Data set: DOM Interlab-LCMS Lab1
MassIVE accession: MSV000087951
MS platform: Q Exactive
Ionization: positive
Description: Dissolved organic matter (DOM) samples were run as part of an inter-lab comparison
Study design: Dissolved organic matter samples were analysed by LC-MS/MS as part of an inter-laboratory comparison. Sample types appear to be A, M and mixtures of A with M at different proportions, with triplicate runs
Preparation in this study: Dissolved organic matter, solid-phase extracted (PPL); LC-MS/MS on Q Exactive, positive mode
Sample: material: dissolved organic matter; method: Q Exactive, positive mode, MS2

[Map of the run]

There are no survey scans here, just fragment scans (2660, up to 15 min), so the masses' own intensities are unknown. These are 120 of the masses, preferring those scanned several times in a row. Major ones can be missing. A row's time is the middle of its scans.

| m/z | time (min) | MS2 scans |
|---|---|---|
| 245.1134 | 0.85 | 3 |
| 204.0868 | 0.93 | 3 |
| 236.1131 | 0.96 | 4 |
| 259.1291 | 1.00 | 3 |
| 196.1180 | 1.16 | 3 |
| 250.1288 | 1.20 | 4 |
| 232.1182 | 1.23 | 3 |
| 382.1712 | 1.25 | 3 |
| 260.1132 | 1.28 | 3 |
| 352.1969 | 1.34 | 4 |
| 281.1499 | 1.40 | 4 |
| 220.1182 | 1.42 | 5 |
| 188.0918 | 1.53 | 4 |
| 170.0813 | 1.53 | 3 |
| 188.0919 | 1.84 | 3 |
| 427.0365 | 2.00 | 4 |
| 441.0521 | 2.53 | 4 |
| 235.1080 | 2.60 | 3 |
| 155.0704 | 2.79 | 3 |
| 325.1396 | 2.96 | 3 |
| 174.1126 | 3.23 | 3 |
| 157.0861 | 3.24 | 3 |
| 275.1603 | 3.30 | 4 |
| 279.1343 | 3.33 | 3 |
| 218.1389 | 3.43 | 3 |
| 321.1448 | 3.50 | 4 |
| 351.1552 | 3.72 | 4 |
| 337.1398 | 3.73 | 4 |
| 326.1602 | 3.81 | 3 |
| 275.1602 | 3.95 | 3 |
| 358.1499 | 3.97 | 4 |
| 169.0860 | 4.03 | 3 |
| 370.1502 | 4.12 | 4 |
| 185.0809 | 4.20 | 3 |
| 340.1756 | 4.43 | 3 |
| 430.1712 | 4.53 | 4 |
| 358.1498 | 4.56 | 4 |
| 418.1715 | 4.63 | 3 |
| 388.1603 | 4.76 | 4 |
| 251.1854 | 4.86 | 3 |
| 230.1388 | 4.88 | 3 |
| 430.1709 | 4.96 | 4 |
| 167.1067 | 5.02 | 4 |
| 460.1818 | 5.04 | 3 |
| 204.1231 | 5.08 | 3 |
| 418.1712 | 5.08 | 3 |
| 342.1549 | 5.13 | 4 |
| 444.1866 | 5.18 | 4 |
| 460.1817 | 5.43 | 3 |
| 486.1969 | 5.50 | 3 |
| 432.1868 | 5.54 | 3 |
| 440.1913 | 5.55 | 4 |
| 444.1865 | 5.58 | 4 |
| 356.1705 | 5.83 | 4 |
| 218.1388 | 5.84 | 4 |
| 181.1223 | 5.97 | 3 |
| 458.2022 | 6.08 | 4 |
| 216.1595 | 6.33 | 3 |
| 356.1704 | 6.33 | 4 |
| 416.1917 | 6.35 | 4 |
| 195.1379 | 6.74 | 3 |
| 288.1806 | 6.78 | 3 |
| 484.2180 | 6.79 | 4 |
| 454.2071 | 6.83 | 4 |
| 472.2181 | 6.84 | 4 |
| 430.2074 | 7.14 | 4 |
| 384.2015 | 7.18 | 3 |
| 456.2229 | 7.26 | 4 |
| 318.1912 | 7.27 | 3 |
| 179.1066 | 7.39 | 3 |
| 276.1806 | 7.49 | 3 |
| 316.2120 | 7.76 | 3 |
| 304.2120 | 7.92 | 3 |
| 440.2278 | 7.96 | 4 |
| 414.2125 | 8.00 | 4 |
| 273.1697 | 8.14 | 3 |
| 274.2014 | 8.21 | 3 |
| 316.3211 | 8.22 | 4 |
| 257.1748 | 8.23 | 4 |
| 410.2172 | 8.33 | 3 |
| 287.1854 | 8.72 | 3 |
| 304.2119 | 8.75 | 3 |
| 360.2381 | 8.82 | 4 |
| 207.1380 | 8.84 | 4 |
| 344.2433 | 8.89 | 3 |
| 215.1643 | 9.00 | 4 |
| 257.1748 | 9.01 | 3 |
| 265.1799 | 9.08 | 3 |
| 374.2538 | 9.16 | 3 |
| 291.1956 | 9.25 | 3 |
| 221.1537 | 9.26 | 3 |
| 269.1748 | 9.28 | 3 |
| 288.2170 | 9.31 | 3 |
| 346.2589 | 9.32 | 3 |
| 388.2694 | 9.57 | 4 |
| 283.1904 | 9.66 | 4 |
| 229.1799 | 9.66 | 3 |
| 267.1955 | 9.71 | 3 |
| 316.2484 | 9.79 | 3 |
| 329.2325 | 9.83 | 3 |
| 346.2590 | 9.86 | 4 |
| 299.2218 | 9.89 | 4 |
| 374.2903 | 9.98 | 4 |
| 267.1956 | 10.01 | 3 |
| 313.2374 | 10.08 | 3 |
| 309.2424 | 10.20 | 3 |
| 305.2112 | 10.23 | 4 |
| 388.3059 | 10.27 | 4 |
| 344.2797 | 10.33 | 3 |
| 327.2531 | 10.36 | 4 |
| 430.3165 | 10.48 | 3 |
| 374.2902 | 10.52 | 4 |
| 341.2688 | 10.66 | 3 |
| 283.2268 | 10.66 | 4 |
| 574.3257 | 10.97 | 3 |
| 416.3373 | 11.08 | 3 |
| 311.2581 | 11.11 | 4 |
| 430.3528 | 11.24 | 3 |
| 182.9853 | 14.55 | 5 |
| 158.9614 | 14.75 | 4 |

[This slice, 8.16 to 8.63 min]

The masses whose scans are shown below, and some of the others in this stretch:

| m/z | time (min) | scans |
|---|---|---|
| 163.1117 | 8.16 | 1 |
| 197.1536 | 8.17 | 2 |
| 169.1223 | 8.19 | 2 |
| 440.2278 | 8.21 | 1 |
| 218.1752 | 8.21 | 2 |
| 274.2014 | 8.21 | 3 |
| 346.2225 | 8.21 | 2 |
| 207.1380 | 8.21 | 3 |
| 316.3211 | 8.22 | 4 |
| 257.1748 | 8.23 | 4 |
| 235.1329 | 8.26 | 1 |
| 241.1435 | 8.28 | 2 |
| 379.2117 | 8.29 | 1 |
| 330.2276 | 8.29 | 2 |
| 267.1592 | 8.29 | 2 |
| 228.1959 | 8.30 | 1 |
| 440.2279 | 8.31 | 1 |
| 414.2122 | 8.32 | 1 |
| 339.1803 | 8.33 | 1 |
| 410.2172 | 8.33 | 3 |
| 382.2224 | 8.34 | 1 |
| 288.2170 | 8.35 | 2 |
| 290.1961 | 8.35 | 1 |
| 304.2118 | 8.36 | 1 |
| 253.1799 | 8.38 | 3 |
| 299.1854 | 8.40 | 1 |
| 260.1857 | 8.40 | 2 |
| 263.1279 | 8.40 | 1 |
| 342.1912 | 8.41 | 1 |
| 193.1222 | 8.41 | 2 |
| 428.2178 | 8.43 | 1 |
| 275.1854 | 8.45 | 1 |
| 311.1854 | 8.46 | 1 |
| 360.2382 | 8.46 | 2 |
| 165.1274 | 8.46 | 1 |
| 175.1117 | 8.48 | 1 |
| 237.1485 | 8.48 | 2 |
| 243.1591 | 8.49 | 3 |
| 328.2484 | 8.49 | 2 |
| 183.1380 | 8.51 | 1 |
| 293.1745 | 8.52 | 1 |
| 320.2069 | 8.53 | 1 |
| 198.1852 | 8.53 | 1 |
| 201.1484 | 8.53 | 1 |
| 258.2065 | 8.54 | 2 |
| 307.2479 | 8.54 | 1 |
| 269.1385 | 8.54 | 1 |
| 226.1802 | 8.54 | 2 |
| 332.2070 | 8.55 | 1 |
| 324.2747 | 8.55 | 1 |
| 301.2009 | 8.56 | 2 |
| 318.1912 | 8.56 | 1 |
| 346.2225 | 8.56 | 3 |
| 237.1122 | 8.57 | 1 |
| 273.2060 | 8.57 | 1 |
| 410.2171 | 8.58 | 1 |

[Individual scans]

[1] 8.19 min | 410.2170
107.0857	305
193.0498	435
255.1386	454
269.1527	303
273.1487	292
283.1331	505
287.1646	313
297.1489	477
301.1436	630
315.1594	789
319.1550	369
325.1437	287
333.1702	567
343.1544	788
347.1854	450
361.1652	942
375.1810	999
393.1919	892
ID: C21H32NO7+; most likely C21H28O7 as [M+NH4]+. No structure assigned.

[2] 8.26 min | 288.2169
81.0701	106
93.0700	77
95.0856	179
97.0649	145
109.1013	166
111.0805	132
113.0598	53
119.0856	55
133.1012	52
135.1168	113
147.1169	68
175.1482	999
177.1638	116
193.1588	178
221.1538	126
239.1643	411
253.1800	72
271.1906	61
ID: Composition C15H30NO4+; not identified further.

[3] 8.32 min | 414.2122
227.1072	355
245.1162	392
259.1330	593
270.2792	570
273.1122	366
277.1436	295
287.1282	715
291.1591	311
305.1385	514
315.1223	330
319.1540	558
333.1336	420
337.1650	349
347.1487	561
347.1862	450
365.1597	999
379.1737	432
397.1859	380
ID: C20H32NO8+; most likely C20H28O8 as [M+NH4]+. No structure assigned.

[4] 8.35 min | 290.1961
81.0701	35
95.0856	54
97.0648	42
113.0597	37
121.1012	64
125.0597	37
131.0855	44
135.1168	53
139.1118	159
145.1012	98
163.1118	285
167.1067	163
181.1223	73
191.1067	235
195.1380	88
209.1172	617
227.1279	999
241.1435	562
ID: Composition C14H28NO5+; not identified further.

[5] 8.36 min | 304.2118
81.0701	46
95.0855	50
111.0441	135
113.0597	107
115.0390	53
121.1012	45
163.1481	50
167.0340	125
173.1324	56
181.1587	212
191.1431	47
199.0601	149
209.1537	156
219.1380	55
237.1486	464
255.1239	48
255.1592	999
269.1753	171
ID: C15H30NO5+; most likely C15H26O5 as [M+NH4]+. No structure assigned.

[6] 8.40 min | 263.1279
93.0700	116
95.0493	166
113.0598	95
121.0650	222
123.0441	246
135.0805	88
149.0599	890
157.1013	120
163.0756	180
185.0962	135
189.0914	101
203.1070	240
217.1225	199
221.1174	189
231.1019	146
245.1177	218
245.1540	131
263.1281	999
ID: Composition C15H19O4+; not identified further.

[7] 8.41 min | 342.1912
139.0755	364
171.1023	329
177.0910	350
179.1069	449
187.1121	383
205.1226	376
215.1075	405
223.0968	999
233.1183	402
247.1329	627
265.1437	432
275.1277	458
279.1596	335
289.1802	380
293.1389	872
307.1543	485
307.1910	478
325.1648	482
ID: Composition C17H28NO6+; not identified further.

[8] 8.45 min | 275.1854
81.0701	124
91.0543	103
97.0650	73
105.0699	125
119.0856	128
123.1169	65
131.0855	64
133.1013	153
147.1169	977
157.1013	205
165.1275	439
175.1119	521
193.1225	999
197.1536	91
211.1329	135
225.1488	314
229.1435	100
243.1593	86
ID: C14H27O5+; most likely C14H26O5 as [M+H]+. No structure assigned.
Candidates for C14H26O5 [M+H]+, with the chance of each: dimethyl 3-hydroxydodecanedioate, COC(=O)CCCCCCCCC(O)CC(=O)OC 0.18; something else 0.82

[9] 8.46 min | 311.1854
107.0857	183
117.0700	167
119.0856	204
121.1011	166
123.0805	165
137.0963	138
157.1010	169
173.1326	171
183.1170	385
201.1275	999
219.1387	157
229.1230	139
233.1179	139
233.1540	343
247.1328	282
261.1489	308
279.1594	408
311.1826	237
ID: Composition C17H27O5+; not identified further.

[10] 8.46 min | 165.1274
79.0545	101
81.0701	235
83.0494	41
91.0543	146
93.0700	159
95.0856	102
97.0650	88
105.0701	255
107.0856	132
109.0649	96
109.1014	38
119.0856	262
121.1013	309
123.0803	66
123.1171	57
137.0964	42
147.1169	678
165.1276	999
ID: Composition C11H17O+; not identified further. Likely class: Organooxygen compounds.

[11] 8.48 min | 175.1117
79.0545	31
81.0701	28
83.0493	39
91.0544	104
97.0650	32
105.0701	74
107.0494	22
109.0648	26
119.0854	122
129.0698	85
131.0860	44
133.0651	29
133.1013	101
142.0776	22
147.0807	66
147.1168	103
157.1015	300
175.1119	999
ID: Composition C12H15O+; not identified further.

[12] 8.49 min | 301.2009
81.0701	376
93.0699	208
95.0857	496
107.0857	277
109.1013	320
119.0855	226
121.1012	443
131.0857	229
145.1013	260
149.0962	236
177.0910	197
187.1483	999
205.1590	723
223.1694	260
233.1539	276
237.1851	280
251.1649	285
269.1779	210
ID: C16H29O5+; most likely C16H28O5 as [M+H]+. No structure assigned.

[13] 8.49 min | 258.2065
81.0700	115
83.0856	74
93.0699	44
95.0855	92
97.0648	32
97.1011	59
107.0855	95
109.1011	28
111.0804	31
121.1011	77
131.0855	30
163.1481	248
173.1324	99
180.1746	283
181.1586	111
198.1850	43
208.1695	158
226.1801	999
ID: Composition C14H28NO3+; not identified further. Likely class: Fatty Acyls.

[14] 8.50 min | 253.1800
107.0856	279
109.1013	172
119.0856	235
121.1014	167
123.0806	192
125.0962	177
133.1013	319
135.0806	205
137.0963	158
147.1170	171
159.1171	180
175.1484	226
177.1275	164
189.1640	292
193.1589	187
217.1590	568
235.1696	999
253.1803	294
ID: C15H25O3+; most likely C15H24O3 as [M+H]+. No structure assigned.

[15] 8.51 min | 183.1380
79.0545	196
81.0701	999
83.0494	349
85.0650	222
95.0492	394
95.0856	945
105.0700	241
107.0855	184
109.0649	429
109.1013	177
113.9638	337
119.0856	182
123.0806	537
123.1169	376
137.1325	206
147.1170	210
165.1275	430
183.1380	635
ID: Composition C11H19O2+; not identified further.

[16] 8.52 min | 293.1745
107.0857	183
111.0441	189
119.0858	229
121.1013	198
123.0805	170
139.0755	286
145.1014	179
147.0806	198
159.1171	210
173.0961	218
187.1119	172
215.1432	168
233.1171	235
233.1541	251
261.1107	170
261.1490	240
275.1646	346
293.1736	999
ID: Composition C17H25O4+; not identified further.

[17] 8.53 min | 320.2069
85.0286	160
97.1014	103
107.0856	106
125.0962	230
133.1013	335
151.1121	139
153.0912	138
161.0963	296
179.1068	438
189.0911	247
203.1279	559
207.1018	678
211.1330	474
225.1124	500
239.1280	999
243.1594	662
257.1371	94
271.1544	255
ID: C15H30NO6+; most likely C15H26O6 as [M+NH4]+. No structure assigned.

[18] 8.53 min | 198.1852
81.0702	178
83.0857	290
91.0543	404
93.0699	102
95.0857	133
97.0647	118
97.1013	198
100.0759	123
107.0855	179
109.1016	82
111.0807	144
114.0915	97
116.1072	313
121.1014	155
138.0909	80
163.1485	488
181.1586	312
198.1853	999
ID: Composition C12H24NO+; not identified further.

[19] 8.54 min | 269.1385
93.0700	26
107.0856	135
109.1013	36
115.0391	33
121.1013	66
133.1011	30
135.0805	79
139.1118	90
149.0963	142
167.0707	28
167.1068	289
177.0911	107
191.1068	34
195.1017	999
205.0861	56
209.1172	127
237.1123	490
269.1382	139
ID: Composition C14H21O5+; not identified further.

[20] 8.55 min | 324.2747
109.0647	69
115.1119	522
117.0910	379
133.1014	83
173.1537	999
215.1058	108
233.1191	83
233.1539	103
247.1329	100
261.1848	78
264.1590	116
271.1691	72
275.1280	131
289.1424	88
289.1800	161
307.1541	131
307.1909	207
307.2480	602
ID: C16H38NO5+; most likely C16H34O5 as [M+NH4]+. No structure assigned.
Candidates for C16H34O5 [M+NH4]+, with the chance of each: CCCCOCC(C)OCC(C)OCC(C)OCC(C)O 0.09; 3-[3-[3-(3-butoxypropoxy)propoxy]propoxy]propan-1-ol, CCCCOCCCOCCCOCCCOCCCO 0.08; something else 0.83

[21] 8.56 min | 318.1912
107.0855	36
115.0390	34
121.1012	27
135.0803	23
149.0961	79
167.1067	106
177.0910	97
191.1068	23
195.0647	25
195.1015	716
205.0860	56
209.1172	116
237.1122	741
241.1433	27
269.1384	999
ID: C15H28NO6+; most likely C15H24O6 as [M+NH4]+. No structure assigned.

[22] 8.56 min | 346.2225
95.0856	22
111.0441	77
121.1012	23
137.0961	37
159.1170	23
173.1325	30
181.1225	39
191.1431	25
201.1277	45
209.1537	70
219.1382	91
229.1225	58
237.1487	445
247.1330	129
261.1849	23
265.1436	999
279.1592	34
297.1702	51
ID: Composition C17H32NO6+; not identified further.

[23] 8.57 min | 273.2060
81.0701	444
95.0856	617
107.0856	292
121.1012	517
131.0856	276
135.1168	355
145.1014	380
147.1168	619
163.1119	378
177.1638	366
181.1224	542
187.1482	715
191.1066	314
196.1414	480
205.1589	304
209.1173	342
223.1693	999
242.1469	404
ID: C15H29O4+; most likely C15H28O4 as [M+H]+. No structure assigned.

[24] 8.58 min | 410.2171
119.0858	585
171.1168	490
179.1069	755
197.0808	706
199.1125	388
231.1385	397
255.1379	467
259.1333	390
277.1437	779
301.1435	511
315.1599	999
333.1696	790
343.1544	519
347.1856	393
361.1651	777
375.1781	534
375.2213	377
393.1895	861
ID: C21H32NO7+; most likely C21H28O7 as [M+NH4]+. No structure assigned.

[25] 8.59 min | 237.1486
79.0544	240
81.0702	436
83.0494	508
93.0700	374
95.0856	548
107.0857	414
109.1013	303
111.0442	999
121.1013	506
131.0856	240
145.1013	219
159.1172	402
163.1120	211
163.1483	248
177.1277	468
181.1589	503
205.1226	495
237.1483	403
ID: Composition C14H21O3+; not identified further.

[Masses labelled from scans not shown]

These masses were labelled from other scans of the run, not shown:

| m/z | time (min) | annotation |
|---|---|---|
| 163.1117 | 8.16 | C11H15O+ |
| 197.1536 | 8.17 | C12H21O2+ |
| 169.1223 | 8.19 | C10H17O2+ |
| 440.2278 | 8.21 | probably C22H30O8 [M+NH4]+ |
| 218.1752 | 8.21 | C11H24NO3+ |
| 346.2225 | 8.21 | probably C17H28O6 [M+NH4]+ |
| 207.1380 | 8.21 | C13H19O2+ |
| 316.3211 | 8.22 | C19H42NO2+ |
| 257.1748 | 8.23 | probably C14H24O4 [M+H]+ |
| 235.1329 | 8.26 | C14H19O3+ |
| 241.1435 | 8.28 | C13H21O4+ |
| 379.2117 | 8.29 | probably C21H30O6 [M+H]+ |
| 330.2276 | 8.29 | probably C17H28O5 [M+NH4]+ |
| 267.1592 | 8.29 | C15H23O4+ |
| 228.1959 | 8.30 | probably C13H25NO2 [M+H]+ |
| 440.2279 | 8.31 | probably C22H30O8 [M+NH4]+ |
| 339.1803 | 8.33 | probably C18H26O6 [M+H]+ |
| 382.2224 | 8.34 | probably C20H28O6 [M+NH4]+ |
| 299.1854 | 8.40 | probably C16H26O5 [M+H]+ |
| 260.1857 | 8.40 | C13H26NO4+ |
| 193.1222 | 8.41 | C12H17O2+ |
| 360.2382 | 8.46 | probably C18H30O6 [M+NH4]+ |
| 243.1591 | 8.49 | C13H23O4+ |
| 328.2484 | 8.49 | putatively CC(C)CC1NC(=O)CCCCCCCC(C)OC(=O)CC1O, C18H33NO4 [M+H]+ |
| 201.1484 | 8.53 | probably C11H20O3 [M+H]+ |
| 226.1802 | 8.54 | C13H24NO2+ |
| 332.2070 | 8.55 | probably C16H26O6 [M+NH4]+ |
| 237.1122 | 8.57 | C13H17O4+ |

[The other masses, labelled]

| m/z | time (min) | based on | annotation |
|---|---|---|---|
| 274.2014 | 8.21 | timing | probably [M+NH4]+ of the molecule that gives 257.1748 (C14H24O4) |
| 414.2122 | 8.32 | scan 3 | probably C20H28O8 [M+NH4]+ |
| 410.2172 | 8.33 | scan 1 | probably C21H28O7 [M+NH4]+ |
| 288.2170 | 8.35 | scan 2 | C15H30NO4+ |
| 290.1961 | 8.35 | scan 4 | C14H28NO5+ |
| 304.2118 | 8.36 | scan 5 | probably C15H26O5 [M+NH4]+ |
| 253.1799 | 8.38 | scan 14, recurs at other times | probably C15H24O3 [M+H]+ (perhaps background, or a peak's tail) |
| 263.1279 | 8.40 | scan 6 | C15H19O4+ |
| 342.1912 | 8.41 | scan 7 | C17H28NO6+ |
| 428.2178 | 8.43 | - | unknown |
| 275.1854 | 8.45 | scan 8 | probably C14H26O5 [M+H]+ |
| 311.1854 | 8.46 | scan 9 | C17H27O5+ |
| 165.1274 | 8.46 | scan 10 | C11H17O+ |
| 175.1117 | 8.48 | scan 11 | C12H15O+ |
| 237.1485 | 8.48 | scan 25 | C14H21O3+ |
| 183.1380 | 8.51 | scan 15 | C11H19O2+ |
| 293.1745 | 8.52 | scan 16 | C17H25O4+ |
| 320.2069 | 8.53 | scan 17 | probably C15H26O6 [M+NH4]+ |
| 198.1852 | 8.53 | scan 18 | C12H24NO+ |
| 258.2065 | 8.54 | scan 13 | C14H28NO3+ |
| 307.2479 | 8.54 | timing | probably [M+H]+ of the molecule that gives 324.2747 (C16H34O5) |
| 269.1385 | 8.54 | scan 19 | C14H21O5+ |
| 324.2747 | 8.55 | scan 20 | probably C16H34O5 [M+NH4]+ |
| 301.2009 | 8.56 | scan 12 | probably C16H28O5 [M+H]+ |
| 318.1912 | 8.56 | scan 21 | probably C15H24O6 [M+NH4]+ |
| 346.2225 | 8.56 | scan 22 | C17H32NO6+ |
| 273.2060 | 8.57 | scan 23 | probably C15H28O4 [M+H]+ |
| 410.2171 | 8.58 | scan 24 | probably C21H28O7 [M+NH4]+ |

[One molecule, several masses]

- At 8.23 min, 2 masses probably come from one molecule, C14H24O4: 257.1748 [M+H]+ and 274.2014 [M+NH4]+.
- At 8.55 min, 2 masses probably come from one molecule, C16H34O5: 324.2747 [M+NH4]+ and 307.2479 [M+H]+.